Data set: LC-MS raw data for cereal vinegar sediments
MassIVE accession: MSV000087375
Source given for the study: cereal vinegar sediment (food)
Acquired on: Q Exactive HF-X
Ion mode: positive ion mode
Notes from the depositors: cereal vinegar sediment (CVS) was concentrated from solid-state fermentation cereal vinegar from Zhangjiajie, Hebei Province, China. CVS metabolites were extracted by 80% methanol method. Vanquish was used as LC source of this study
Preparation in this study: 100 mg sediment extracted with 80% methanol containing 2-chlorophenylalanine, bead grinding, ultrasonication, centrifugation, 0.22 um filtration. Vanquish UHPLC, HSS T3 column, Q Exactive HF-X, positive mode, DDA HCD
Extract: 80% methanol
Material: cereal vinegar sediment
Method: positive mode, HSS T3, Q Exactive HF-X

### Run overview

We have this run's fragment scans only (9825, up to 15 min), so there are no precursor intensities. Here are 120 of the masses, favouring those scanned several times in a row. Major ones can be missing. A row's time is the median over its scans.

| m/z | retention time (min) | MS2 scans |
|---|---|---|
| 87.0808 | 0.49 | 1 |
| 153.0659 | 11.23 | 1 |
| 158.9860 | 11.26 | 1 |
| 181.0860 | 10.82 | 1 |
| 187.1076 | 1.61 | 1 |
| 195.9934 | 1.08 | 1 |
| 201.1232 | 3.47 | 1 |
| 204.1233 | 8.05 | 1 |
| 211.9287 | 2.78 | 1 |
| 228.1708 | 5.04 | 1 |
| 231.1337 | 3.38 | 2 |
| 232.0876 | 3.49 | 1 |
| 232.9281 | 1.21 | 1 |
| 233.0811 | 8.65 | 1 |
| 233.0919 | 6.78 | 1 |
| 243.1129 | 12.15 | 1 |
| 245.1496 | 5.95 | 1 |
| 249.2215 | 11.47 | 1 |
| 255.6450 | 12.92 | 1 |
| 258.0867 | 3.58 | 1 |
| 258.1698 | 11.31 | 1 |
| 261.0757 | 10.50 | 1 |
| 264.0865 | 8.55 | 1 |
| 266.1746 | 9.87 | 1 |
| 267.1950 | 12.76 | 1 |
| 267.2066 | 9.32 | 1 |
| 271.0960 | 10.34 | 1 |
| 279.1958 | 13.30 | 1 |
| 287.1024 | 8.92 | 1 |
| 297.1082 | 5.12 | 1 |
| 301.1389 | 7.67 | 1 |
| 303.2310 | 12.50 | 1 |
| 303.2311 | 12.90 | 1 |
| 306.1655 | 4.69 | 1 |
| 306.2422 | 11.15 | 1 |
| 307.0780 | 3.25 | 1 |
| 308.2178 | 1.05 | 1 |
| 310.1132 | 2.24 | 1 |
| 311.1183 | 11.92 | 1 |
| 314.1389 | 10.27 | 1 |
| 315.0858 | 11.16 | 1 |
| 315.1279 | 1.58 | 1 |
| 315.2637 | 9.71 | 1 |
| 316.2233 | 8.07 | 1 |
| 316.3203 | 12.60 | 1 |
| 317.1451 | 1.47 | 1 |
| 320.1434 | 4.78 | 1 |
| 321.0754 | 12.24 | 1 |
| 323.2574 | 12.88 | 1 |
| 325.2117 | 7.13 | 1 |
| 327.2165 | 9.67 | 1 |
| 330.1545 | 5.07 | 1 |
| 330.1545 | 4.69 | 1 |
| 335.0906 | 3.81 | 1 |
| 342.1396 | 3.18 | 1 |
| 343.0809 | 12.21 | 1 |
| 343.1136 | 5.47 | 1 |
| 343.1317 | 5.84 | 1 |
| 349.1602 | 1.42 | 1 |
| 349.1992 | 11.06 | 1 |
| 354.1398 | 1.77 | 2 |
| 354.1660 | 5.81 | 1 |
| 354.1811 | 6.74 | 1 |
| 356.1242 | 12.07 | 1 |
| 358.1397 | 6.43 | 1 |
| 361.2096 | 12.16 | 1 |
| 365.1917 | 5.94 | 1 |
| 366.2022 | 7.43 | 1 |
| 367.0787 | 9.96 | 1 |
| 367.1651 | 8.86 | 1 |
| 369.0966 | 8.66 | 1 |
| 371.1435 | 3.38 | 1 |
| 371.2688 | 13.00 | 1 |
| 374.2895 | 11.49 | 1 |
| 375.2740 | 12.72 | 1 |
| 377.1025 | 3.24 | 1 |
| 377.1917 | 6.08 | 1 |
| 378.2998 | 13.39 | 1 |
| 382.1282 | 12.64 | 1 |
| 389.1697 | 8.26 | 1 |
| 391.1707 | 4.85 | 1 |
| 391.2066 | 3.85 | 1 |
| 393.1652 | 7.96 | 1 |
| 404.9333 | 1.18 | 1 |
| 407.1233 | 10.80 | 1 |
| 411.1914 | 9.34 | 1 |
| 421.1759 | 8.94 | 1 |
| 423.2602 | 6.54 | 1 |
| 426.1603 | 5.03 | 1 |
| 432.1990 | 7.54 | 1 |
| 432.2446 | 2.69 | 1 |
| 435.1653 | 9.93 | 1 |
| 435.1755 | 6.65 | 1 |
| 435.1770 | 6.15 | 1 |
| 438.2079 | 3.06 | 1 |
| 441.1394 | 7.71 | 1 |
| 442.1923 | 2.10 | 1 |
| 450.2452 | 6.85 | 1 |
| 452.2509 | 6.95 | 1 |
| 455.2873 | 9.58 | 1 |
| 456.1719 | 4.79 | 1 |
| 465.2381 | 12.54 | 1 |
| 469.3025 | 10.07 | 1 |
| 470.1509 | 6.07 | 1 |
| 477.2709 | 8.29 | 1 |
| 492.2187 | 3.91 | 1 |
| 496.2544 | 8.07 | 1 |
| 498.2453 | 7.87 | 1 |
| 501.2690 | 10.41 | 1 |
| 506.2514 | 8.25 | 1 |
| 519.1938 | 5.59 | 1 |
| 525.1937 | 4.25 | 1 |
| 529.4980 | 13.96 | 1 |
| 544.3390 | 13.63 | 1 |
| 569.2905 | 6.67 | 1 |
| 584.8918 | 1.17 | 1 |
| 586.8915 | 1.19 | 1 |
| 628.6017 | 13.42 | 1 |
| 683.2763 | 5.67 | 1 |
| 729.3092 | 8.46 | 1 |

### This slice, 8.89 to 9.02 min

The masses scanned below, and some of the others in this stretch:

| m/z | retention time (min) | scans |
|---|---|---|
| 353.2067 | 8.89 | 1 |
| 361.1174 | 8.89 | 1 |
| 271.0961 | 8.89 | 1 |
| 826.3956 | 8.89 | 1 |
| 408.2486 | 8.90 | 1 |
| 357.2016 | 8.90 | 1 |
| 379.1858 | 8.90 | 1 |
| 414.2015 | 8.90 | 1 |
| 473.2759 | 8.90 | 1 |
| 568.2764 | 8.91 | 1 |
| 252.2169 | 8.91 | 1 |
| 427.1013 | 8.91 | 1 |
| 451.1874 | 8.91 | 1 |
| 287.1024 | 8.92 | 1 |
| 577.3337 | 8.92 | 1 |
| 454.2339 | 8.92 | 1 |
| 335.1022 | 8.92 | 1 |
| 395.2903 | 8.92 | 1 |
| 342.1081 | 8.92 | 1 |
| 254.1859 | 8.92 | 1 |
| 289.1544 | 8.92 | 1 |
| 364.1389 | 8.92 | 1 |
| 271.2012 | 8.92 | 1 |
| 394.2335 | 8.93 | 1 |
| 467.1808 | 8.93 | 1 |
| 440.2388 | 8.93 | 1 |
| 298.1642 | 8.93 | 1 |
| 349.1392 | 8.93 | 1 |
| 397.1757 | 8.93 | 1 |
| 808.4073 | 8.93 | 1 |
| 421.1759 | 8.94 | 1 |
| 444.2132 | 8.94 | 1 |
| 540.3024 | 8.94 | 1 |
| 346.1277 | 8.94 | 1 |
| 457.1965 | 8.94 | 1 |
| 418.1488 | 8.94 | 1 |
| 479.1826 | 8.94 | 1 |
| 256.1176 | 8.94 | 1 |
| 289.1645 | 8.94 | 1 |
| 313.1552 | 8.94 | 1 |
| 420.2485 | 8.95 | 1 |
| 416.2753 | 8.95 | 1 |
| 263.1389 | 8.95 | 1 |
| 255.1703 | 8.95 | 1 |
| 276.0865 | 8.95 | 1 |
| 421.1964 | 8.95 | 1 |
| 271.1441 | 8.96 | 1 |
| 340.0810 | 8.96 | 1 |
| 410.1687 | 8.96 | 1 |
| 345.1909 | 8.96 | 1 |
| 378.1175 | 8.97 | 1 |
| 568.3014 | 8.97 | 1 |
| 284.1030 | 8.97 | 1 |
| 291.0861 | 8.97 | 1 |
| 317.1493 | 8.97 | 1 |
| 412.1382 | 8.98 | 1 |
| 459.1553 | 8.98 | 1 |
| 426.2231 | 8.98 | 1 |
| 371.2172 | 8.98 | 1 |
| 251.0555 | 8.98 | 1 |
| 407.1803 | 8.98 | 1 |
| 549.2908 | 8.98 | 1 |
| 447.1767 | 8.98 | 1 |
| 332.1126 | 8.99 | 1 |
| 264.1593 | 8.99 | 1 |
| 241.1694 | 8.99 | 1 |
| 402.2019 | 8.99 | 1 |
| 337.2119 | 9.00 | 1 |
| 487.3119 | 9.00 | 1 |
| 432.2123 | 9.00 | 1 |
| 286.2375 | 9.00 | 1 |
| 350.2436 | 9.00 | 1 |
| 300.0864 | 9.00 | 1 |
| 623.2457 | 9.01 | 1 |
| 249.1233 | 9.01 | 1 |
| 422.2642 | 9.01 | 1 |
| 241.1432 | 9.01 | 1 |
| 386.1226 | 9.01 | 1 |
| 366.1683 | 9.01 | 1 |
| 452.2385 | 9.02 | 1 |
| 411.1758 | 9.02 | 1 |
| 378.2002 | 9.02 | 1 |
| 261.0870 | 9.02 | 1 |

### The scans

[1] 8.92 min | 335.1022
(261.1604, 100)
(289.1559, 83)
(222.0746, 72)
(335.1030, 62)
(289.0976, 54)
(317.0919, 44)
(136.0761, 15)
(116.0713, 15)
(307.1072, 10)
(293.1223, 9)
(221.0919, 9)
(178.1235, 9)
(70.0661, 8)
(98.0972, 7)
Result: Best ion formula, uncertain: C19H15N2O4+. A better scan would help confirm this.

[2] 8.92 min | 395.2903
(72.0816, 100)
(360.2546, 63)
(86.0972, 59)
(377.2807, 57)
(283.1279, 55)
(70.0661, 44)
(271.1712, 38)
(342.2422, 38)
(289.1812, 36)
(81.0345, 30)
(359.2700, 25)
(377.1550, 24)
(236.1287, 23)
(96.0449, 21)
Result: Best ion formula, uncertain: C22H39N2O4+.
Fragment ions:
70.0661 = C4H8N+
72.0816 = C4H10N+
81.0345 = C5H5O+
86.0972 = C5H12N+
96.0449 = C5H6NO+
236.1287 = C13H18NO3+ (loss of C9H21NO)
359.2700 = C22H35N2O2+ (loss of 2 H2O)
360.2546 = C22H34NO3+ (loss of H2O + NH3)
377.2807 = C22H37N2O3+ (loss of H2O)
Possible structures for C22H38N2O4 [M+H]+ (probability):
0.20 CN(C)CCOC(=O)CC12CC3CC(C1)CC(CC(=O)OCCN(C)C)(C3)C2
0.80 not listed

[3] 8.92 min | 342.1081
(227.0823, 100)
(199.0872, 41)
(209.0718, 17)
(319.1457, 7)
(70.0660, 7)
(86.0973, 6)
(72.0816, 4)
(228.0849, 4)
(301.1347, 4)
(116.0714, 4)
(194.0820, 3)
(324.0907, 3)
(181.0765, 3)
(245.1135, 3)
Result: Ranked ion formulas (unconfirmed): C15H18F2N3O2S+ 0.62; C17H16N3O5+ 0.38. The first would be C15H17F2N3O2S as [M+H]+. If C15H18F2N3O2S+: assigned product ions: 227.0823 C13H11N2O2+, 209.0718 C13H9N2O+, 199.0872 C12H11N2O+, 86.0973 C5H12N+, 72.0816 C4H10N+, 70.0660 C4H8N+.

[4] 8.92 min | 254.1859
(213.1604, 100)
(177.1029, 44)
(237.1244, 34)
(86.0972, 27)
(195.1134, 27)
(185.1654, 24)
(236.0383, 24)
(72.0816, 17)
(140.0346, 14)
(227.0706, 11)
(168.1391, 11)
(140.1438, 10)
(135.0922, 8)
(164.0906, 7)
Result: Best ion formula, uncertain: C13H24N3O2+.
Fragment ions:
72.0816 = C4H10N+ (loss of C9H14N2O2)
86.0972 = C5H12N+ (loss of C8H12N2O2)
135.0922 = C8H11N2+ (loss of C5H13NO2)
140.1438 = C9H18N+ (loss of C4H6N2O2)
168.1391 = C10H18NO+ (loss of C3H6N2O)
177.1029 = C10H13N2O+
185.1654 = C10H21N2O+ (loss of C3H3NO)
195.1134 = C10H15N2O2+ (loss of C3H9N)
213.1604 = C11H21N2O2+ (loss of C2H3N)

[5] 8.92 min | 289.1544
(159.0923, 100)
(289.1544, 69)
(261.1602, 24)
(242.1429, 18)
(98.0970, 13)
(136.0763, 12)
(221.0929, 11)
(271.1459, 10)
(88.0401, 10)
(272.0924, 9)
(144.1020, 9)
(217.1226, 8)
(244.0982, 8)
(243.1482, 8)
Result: Composition C16H21N2O3+; not identified further.
Fragment ions:
88.0401 = C3H6NO2+
98.0970 = C6H12N+ (loss of C10H9NO3)
136.0763 = C8H10NO+ (loss of C8H11NO2)
144.1020 = C7H14NO2+ (loss of C9H7NO)
159.0923 = C10H11N2+ (loss of C6H10O3)
217.1226 = C14H17O2+ (loss of C2H4N2O)
221.0929 = C11H13N2O3+ (loss of C5H8)
242.1429 = C15H18N2O+•
244.0982 = C14H14NO3+ (loss of C2H7N)
261.1602 = C15H21N2O2+ (loss of CO)
271.1459 = C16H19N2O2+ (loss of H2O)
289.1544 = precursor

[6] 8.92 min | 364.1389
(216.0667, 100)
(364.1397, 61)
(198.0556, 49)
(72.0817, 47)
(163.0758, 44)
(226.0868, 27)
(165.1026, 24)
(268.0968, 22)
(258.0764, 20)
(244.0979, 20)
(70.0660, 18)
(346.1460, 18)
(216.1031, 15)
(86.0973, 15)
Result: Likely formula C18H21NO7 ([M+H]+, ion C18H22NO7+).
Fragment ions:
70.0660 = C4H8N+
72.0817 = C4H10N+
86.0973 = C5H12N+
163.0758 = C10H11O2+
198.0556 = C12H8NO2+ (loss of C6H14O5)
216.0667 = C12H10NO3+ (loss of C6H12O4)
216.1031 = C13H14NO2+ (loss of C5H8O5)
226.0868 = C14H12NO2+ (loss of C4H10O5)
244.0979 = C14H14NO3+ (loss of C4H8O4)
258.0764 = C14H12NO4+ (loss of C4H10O3)
364.1397 = precursor

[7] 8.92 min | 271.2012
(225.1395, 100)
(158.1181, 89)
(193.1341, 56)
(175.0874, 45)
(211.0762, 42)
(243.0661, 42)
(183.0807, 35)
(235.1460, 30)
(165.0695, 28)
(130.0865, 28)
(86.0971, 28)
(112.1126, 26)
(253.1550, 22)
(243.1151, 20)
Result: Fragments with one fitting formula: 158.1181 C8H16NO2+, 112.1126 C7H14N+, 86.0971 C5H12N+.

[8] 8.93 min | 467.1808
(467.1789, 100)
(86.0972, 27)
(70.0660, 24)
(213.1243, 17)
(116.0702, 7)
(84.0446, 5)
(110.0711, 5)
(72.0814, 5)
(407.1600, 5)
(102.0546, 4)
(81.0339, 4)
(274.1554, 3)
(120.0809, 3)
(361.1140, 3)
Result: Fragments with one fitting formula: 120.0809 C8H10N+, 110.0711 C5H8N3+, 86.0972 C5H12N+, 84.0446 C4H6NO+, 81.0339 C5H5O+, 72.0814 C4H10N+, 70.0660 C4H8N+.

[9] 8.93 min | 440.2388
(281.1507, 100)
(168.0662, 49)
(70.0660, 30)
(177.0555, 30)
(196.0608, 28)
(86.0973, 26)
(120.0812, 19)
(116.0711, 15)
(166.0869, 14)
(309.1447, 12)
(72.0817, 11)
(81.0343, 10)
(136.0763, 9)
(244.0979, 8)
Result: Best ion formula, uncertain: C21H34N3O7+. Another ion of the same compound would help confirm this.
Fragment ions:
70.0660 = C4H8N+
72.0817 = C4H10N+
81.0343 = C5H5O+
86.0973 = C5H12N+
116.0711 = C5H10NO2+
120.0812 = C8H10N+
136.0763 = C8H10NO+
166.0869 = C9H12NO2+
168.0662 = C8H10NO3+
177.0555 = C10H9O3+
196.0608 = C9H10NO4+
281.1507 = C14H21N2O4+ (loss of C7H13NO3)
309.1447 = C15H21N2O5+ (loss of C6H13NO2)

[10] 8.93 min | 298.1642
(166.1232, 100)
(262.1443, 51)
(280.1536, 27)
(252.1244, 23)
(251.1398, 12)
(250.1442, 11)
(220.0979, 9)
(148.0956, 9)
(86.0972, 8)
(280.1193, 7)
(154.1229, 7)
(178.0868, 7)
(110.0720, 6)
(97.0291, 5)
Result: Likely formula C15H23NO5 ([M+H]+, ion C15H24NO5+).
Fragment ions:
86.0972 = C5H12N+
97.0291 = C5H5O2+
154.1229 = C9H16NO+ (loss of C6H8O4)
166.1232 = C10H16NO+ (loss of C5H8O4)
178.0868 = C10H12NO2+ (loss of C5H12O3)
220.0979 = C12H14NO3+
250.1442 = C14H20NO3+ (loss of CH4O2)
252.1244 = C13H18NO4+ (loss of C2H6O)
262.1443 = C15H20NO3+ (loss of 2 H2O)

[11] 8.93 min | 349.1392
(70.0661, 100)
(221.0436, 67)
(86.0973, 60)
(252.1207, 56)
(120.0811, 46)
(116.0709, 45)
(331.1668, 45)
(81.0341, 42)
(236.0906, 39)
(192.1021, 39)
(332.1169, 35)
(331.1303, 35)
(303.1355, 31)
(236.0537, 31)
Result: Best ion formula, uncertain: C17H21N2O6+. Another ion of the same compound would help confirm this.
Fragment ions:
70.0661 = C4H8N+
81.0341 = C5H5O+
86.0973 = C5H12N+
116.0709 = C5H10NO2+
120.0811 = C8H10N+
192.1021 = C11H14NO2+ (loss of C6H7NO4)
303.1355 = C16H19N2O4+ (loss of CH2O2)
331.1303 = C17H19N2O5+ (loss of H2O)

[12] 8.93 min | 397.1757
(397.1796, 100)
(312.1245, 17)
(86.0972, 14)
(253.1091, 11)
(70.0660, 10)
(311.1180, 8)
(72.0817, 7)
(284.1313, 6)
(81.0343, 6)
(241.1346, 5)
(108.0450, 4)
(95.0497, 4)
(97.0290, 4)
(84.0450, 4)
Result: Best ion formula, uncertain: C22H25N2O5+. Another ion of the same compound would help confirm this.
Fragment ions:
70.0660 = C4H8N+
72.0817 = C4H10N+
81.0343 = C5H5O+
84.0450 = C4H6NO+
86.0972 = C5H12N+
95.0497 = C6H7O+
97.0290 = C5H5O2+
108.0450 = C6H6NO+
241.1346 = C15H17N2O+ (loss of C7H8O4)
253.1091 = C13H17O5+ (loss of C9H8N2)
284.1313 = C20H16N2+•
312.1245 = C18H18NO4+ (loss of C4H7NO)
397.1796 = precursor

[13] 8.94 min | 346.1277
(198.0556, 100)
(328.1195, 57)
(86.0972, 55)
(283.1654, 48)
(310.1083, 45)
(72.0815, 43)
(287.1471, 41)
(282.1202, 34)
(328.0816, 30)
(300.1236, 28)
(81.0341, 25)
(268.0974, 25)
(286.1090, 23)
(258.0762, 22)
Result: Best ion formula, uncertain: C18H20NO6+.
Fragment ions:
72.0815 = C4H10N+
81.0341 = C5H5O+
86.0972 = C5H12N+
198.0556 = C12H8NO2+ (loss of C6H12O4)
258.0762 = C14H12NO4+ (loss of C4H8O2)
268.0974 = C16H14NO3+ (loss of C2H6O3)
286.1090 = C16H16NO4+ (loss of C2H4O2)
300.1236 = C17H18NO4+ (loss of CH2O2)
310.1083 = C18H16NO4+ (loss of 2 H2O)
328.1195 = C18H18NO5+ (loss of H2O)

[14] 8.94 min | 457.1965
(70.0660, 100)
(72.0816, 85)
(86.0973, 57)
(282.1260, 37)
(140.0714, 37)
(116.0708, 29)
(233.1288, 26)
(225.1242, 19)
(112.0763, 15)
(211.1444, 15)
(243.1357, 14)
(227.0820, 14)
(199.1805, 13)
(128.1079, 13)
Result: Ranked ion formulas (unconfirmed): C24H29N2O7+ 0.69. The first would be C24H28N2O7 as [M+H]+. If C24H29N2O7+: assigned product ions: 243.1357 C11H19N2O4+, 233.1288 C13H17N2O2+, 227.0820 C13H11N2O2+, 225.1242 C11H17N2O3+, 211.1444 C11H19N2O2+, 140.0714 C7H10NO2+, 128.1079 C7H14NO+, 116.0708 C5H10NO2+, 112.0763 C6H10NO+, 86.0973 C5H12N+, 72.0816 C4H10N+, 70.0660 C4H8N+.

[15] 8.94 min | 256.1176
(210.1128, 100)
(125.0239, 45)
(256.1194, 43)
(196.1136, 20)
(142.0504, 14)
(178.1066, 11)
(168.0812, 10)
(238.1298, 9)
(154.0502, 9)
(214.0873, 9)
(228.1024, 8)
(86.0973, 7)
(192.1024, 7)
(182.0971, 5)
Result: Likely formula C12H17NO5 ([M+H]+, ion C12H18NO5+).
Fragment ions:
86.0973 = C5H12N+ (loss of C7H6O5)
125.0239 = C6H5O3+ (loss of C6H13NO2)
142.0504 = C6H8NO3+ (loss of C6H10O2)
154.0502 = C7H8NO3+ (loss of C5H10O2)
192.1024 = C11H14NO2+ (loss of CH2O2 + H2O)
210.1128 = C11H16NO3+ (loss of CH2O2)
256.1194 = precursor

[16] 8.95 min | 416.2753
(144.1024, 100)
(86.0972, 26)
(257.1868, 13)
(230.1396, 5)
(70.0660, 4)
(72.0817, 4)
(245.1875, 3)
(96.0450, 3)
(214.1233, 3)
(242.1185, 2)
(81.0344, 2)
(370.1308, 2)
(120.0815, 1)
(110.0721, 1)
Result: Likely formula C20H37N3O6 ([M+H]+, ion C20H38N3O6+).
Fragment ions:
70.0660 = C4H8N+
86.0972 = C5H12N+
144.1024 = C7H14NO2+
230.1396 = C11H20NO4+ (loss of C9H18N2O2)
257.1868 = C13H25N2O3+ (loss of C7H13NO3)

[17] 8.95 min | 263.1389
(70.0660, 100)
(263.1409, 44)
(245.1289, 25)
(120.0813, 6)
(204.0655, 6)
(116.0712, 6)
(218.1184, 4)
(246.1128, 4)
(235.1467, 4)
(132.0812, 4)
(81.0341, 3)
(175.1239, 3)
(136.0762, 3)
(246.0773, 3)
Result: Composition C14H19N2O3+; not identified further. Class: Carboxylic acids and derivatives. May be an in-source fragment.
Fragment ions:
70.0660 = C4H8N+ (loss of C10H11NO3)
116.0712 = C5H10NO2+ (loss of C9H9NO)
120.0813 = C8H10N+ (loss of C6H9NO3)
204.0655 = C11H10NO3+ (loss of C3H9N)
218.1184 = C13H16NO2+ (loss of CH3NO)
245.1289 = C14H17N2O2+ (loss of H2O)
246.1128 = C14H16NO3+ (loss of NH3)
263.1409 = precursor

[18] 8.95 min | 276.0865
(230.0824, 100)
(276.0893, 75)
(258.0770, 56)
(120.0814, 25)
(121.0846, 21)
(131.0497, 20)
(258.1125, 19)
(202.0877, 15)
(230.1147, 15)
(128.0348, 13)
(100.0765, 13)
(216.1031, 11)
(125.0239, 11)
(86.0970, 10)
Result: Likely formula C14H13NO5 ([M+H]+, ion C14H14NO5+).
Fragment ions:
120.0814 = C8H10N+ (loss of C6H4O5)
125.0239 = C6H5O3+ (loss of C8H9NO2)
128.0348 = C5H6NO3+ (loss of C9H8O2)
131.0497 = C9H7O+ (loss of C5H7NO4)
202.0877 = C12H12NO2+ (loss of C2H2O3)
230.0824 = C13H12NO3+ (loss of CH2O2)
258.0770 = C14H12NO4+ (loss of H2O)
276.0893 = precursor

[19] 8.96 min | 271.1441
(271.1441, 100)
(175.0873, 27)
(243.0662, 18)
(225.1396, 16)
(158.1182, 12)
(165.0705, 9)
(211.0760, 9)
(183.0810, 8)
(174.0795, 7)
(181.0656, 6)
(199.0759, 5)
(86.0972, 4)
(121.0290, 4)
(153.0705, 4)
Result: Best ion formula, uncertain: C16H19N2O2+.
Fragment ions:
86.0972 = C5H12N+ (loss of C11H7NO2)
121.0290 = C7H5O2+ (loss of C9H14N2)
153.0705 = C12H9+ (loss of C4H10N2O2)
165.0705 = C13H9+ (loss of C3H10N2O2)
174.0795 = C10H10N2O+•
175.0873 = C10H11N2O+ (loss of C6H8O)
181.0656 = C13H9O+ (loss of C3H10N2O)
183.0810 = C13H11O+ (loss of C3H8N2O)
199.0759 = C13H11O2+ (loss of C3H8N2)
211.0760 = C14H11O2+ (loss of C2H8N2)
225.1396 = C15H17N2+ (loss of CH2O2)
271.1441 = precursor

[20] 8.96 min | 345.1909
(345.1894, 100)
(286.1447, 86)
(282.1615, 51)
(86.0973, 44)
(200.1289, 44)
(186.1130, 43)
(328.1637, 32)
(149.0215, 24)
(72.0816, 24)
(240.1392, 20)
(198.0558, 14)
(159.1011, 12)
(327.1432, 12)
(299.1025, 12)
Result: Fragments with one fitting formula: 86.0973 C5H12N+, 72.0816 C4H10N+. Ranked ion formulas (unconfirmed): C18H25N4O3+ 0.42.

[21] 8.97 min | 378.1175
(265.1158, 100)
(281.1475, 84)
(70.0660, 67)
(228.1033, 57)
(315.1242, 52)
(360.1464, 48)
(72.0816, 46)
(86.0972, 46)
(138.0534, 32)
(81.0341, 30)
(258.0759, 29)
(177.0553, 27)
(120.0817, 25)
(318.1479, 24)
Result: Fragments with one fitting formula: 120.0817 C8H10N+, 86.0972 C5H12N+, 81.0341 C5H5O+, 72.0816 C4H10N+, 70.0660 C4H8N+.

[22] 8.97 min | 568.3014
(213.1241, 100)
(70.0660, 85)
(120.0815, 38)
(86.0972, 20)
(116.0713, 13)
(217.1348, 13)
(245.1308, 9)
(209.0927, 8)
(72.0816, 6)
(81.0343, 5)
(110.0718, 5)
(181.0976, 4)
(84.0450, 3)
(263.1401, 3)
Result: Fragments with one fitting formula: 120.0815 C8H10N+, 116.0713 C5H10NO2+, 86.0972 C5H12N+, 81.0343 C5H5O+, 72.0816 C4H10N+, 70.0660 C4H8N+. Ranked ion formulas (unconfirmed): C31H42N3O7+ 0.28.

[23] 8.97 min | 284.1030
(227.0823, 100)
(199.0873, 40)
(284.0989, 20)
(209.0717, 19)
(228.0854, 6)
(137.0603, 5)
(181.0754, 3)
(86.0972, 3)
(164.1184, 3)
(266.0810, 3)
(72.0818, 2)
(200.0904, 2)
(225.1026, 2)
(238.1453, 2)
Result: Likely formula C15H13N3O3 ([M+H]+, ion C15H14N3O3+).
Fragment ions:
137.0603 = C8H9O2+ (loss of C7H5N3O)
199.0873 = C12H11N2O+ (loss of C3H3NO2)
209.0717 = C13H9N2O+ (loss of C2H5NO2)
227.0823 = C13H11N2O2+ (loss of C2H3NO)

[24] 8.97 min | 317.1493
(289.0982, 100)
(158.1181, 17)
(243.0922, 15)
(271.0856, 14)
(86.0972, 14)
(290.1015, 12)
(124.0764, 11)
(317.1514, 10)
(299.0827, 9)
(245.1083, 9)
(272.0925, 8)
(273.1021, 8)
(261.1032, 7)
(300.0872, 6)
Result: Likely metal adduct ion.

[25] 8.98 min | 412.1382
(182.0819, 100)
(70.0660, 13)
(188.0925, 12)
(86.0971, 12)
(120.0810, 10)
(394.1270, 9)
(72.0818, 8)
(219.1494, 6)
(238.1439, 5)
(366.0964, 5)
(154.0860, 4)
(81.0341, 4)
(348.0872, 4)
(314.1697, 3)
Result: Best ion formula, uncertain: C20H23NNaO7+. Another ion of the same compound would help confirm this.
Fragment ions:
70.0660 = C4H8N+
72.0818 = C4H10N+
86.0971 = C5H12N+
120.0810 = C8H10N+
182.0819 = C9H12NO3+
188.0925 = C8H14NO4+
238.1439 = C13H20NO3+ (loss of C7H3NaO4)
366.0964 = C18H17NNaO6+ (loss of C2H6O)
394.1270 = C20H21NNaO6+ (loss of H2O)

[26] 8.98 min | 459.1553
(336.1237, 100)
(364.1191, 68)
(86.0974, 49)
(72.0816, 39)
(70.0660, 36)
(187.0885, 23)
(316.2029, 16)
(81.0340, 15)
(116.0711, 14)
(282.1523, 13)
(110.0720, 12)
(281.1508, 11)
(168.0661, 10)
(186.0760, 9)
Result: Fragments with one fitting formula: 168.0661 C8H10NO3+, 116.0711 C5H10NO2+, 110.0720 C5H8N3+, 86.0974 C5H12N+, 81.0340 C5H5O+, 72.0816 C4H10N+, 70.0660 C4H8N+.

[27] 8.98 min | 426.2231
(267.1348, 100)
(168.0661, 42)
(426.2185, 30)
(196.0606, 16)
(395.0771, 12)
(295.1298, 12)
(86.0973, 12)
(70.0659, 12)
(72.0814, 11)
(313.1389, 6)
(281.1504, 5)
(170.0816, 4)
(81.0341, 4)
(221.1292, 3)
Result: Likely formula C20H31N3O7 ([M+H]+, ion C20H32N3O7+).
Fragment ions:
70.0659 = C4H8N+
72.0814 = C4H10N+
81.0341 = C5H5O+
86.0973 = C5H12N+
168.0661 = C8H10NO3+
170.0816 = C8H12NO3+
196.0606 = C9H10NO4+
267.1348 = C13H19N2O4+ (loss of C7H13NO3)
281.1504 = C14H21N2O4+ (loss of C6H11NO3)
295.1298 = C14H19N2O5+ (loss of C6H13NO2)

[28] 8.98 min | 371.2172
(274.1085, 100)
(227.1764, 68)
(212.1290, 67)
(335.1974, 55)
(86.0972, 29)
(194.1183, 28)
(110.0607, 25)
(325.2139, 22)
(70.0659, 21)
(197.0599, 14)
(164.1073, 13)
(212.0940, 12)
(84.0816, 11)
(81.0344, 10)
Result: Neutral losses: 2 H2O to 335.1974, CH2O2 to 325.2139. Fragments with one fitting formula: 110.0607 C6H8NO+, 86.0972 C5H12N+, 84.0816 C5H10N+, 81.0344 C5H5O+, 70.0659 C4H8N+.

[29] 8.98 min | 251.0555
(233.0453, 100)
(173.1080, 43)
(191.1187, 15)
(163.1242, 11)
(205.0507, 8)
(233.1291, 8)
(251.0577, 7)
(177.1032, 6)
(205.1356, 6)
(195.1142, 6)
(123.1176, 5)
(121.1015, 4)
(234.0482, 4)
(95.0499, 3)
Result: Likely formula C12H10O6 ([M+H]+, ion C12H11O6+).
Fragment ions:
205.0507 = C11H9O4+ (loss of CH2O2)
233.0453 = C12H9O5+ (loss of H2O)
251.0577 = precursor

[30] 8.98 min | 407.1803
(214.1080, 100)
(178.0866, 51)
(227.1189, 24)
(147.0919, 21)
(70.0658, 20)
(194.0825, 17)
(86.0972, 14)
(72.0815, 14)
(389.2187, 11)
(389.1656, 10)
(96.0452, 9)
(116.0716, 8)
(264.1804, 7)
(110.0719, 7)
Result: Neutral losses: C6H12O6 to 227.1189. Fragments with one fitting formula: 147.0919 C9H11N2+, 116.0716 C5H10NO2+, 110.0719 C5H8N3+, 96.0452 C5H6NO+, 86.0972 C5H12N+, 72.0815 C4H10N+, 70.0658 C4H8N+. Ranked ion formulas (unconfirmed): C20H27N2O7+ 0.12.

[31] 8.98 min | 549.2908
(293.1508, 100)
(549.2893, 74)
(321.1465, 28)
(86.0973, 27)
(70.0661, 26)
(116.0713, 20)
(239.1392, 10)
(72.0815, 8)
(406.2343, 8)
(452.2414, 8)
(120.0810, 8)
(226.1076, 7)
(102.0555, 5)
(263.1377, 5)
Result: Fragments with one fitting formula: 120.0810 C8H10N+, 116.0713 C5H10NO2+, 86.0973 C5H12N+, 72.0815 C4H10N+, 70.0661 C4H8N+.

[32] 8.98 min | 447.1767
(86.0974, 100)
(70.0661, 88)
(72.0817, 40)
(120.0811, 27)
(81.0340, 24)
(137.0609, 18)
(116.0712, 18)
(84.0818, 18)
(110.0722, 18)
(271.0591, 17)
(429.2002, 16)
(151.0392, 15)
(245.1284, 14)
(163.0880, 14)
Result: Fragments with one fitting formula: 137.0609 C8H9O2+, 120.0811 C8H10N+, 116.0712 C5H10NO2+, 86.0974 C5H12N+, 84.0818 C5H10N+, 81.0340 C5H5O+, 72.0817 C4H10N+.

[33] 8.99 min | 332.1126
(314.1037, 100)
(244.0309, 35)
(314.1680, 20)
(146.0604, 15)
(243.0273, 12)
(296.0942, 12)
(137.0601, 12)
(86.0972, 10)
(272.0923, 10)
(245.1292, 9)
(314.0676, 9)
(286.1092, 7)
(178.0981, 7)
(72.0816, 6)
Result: Likely formula C17H17NO6 ([M+H]+, ion C17H18NO6+).
Fragment ions:
72.0816 = C4H10N+
86.0972 = C5H12N+
137.0601 = C8H9O2+ (loss of C9H9NO4)
146.0604 = C9H8NO+ (loss of C8H10O5)
272.0923 = C15H14NO4+ (loss of C2H4O2)
286.1092 = C16H16NO4+ (loss of CH2O2)
296.0942 = C17H14NO4+ (loss of 2 H2O)
314.1037 = C17H16NO5+ (loss of H2O)

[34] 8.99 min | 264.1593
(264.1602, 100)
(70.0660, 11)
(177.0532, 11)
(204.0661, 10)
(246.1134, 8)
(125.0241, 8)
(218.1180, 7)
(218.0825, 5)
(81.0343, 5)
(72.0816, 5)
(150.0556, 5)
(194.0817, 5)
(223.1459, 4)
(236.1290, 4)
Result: Likely formula C15H21NO3 ([M+H]+, ion C15H22NO3+).
Fragment ions:
70.0660 = C4H8N+ (loss of C11H14O3)
72.0816 = C4H10N+ (loss of C11H12O3)
81.0343 = C5H5O+ (loss of C10H17NO2)
125.0241 = C6H5O3+ (loss of C9H17N)
150.0556 = C8H8NO2+ (loss of C7H14O)
194.0817 = C10H12NO3+ (loss of C5H10)
218.1180 = C13H16NO2+ (loss of C2H6O)
236.1290 = C13H18NO3+ (loss of C2H4)
264.1602 = precursor

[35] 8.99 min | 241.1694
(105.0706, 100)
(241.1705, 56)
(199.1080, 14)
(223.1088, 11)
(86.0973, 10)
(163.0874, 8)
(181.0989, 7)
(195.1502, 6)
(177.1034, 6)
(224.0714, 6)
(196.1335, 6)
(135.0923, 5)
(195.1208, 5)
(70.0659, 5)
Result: Fragments with one fitting formula: 135.0923 C8H11N2+, 105.0706 C8H9+, 86.0973 C5H12N+. Ranked ion formulas (unconfirmed): C16H21N2+ 0.30.

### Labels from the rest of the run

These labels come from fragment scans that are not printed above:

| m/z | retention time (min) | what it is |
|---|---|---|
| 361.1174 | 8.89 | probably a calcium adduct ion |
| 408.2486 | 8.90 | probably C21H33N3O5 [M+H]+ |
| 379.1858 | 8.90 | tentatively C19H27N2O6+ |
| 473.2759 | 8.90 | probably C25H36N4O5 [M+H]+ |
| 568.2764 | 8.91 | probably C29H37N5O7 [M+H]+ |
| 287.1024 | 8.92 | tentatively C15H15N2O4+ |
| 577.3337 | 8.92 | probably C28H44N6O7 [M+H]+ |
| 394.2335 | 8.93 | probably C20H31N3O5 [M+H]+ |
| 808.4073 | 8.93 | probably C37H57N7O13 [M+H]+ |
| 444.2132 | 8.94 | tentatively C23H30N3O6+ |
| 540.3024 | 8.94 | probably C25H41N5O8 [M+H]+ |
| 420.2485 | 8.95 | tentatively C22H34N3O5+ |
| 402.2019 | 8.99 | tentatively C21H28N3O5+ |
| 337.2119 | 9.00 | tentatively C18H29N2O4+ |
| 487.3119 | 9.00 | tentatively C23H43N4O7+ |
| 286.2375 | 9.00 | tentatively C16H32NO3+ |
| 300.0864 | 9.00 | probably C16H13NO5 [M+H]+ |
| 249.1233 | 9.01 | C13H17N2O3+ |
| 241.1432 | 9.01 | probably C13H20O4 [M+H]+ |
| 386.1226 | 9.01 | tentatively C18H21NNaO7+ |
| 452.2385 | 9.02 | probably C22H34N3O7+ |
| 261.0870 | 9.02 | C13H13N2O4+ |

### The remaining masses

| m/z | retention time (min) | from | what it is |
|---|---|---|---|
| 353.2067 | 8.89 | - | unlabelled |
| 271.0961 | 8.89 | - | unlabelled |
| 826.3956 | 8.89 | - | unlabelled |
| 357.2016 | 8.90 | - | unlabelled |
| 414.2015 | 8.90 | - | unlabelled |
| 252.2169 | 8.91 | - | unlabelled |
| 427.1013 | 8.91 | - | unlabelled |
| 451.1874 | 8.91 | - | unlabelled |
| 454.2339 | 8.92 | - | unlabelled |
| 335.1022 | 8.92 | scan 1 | tentatively C19H15N2O4+ |
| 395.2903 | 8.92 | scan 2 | tentatively C22H39N2O4+ |
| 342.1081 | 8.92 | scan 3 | unlabelled |
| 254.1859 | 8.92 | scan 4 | tentatively C13H24N3O2+ |
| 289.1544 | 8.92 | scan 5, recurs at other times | C16H21N2O3+ (perhaps background, or a peak's tail) |
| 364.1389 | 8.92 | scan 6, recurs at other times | probably C18H21NO7 [M+H]+ (perhaps background, or a peak's tail) |
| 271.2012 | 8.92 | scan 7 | unlabelled |
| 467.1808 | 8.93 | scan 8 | unlabelled |
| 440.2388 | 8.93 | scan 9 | tentatively C21H34N3O7+ |
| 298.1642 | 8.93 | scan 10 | probably C15H23NO5 [M+H]+ |
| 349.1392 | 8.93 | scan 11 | tentatively C17H21N2O6+ |
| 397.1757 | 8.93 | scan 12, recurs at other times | tentatively C22H25N2O5+ (perhaps background, or a peak's tail) |
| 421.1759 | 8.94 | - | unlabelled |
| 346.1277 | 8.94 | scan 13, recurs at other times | tentatively C18H20NO6+ (perhaps background, or a peak's tail) |
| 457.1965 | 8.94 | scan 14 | unlabelled |
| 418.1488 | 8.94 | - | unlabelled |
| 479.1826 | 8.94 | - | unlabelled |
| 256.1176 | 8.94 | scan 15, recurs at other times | probably C12H17NO5 [M+H]+ (perhaps background, or a peak's tail) |
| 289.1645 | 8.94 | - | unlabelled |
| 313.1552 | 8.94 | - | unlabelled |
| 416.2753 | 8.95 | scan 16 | probably C20H37N3O6 [M+H]+ |
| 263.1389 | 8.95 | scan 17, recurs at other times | C14H19N2O3+ (perhaps background, or a peak's tail) |
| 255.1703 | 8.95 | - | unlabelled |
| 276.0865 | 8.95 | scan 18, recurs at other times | probably C14H13NO5 [M+H]+ (perhaps background, or a peak's tail) |
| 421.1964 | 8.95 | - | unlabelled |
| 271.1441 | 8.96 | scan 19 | tentatively C16H19N2O2+ |
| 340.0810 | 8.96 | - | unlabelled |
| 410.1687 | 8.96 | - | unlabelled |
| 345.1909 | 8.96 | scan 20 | unlabelled |
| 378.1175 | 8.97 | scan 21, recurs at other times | unlabelled (perhaps background, or a peak's tail) |
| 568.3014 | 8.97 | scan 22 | unlabelled |
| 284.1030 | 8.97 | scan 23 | probably C15H13N3O3 [M+H]+ |
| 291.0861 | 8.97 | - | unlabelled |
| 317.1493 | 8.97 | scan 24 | probably a metal adduct ion |
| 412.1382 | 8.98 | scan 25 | tentatively C20H23NNaO7+ |
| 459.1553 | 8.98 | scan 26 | unlabelled |
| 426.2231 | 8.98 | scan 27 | probably C20H31N3O7 [M+H]+ |
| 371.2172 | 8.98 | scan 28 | unlabelled |
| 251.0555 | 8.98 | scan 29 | probably C12H10O6 [M+H]+ |
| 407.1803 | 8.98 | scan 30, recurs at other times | unlabelled (perhaps background, or a peak's tail) |
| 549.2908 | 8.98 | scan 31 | unlabelled |
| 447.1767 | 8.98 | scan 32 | unlabelled |
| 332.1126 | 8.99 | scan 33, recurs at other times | probably C17H17NO6 [M+H]+ (perhaps background, or a peak's tail) |
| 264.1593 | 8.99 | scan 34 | probably C15H21NO3 [M+H]+ |
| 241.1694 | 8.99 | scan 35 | unlabelled |
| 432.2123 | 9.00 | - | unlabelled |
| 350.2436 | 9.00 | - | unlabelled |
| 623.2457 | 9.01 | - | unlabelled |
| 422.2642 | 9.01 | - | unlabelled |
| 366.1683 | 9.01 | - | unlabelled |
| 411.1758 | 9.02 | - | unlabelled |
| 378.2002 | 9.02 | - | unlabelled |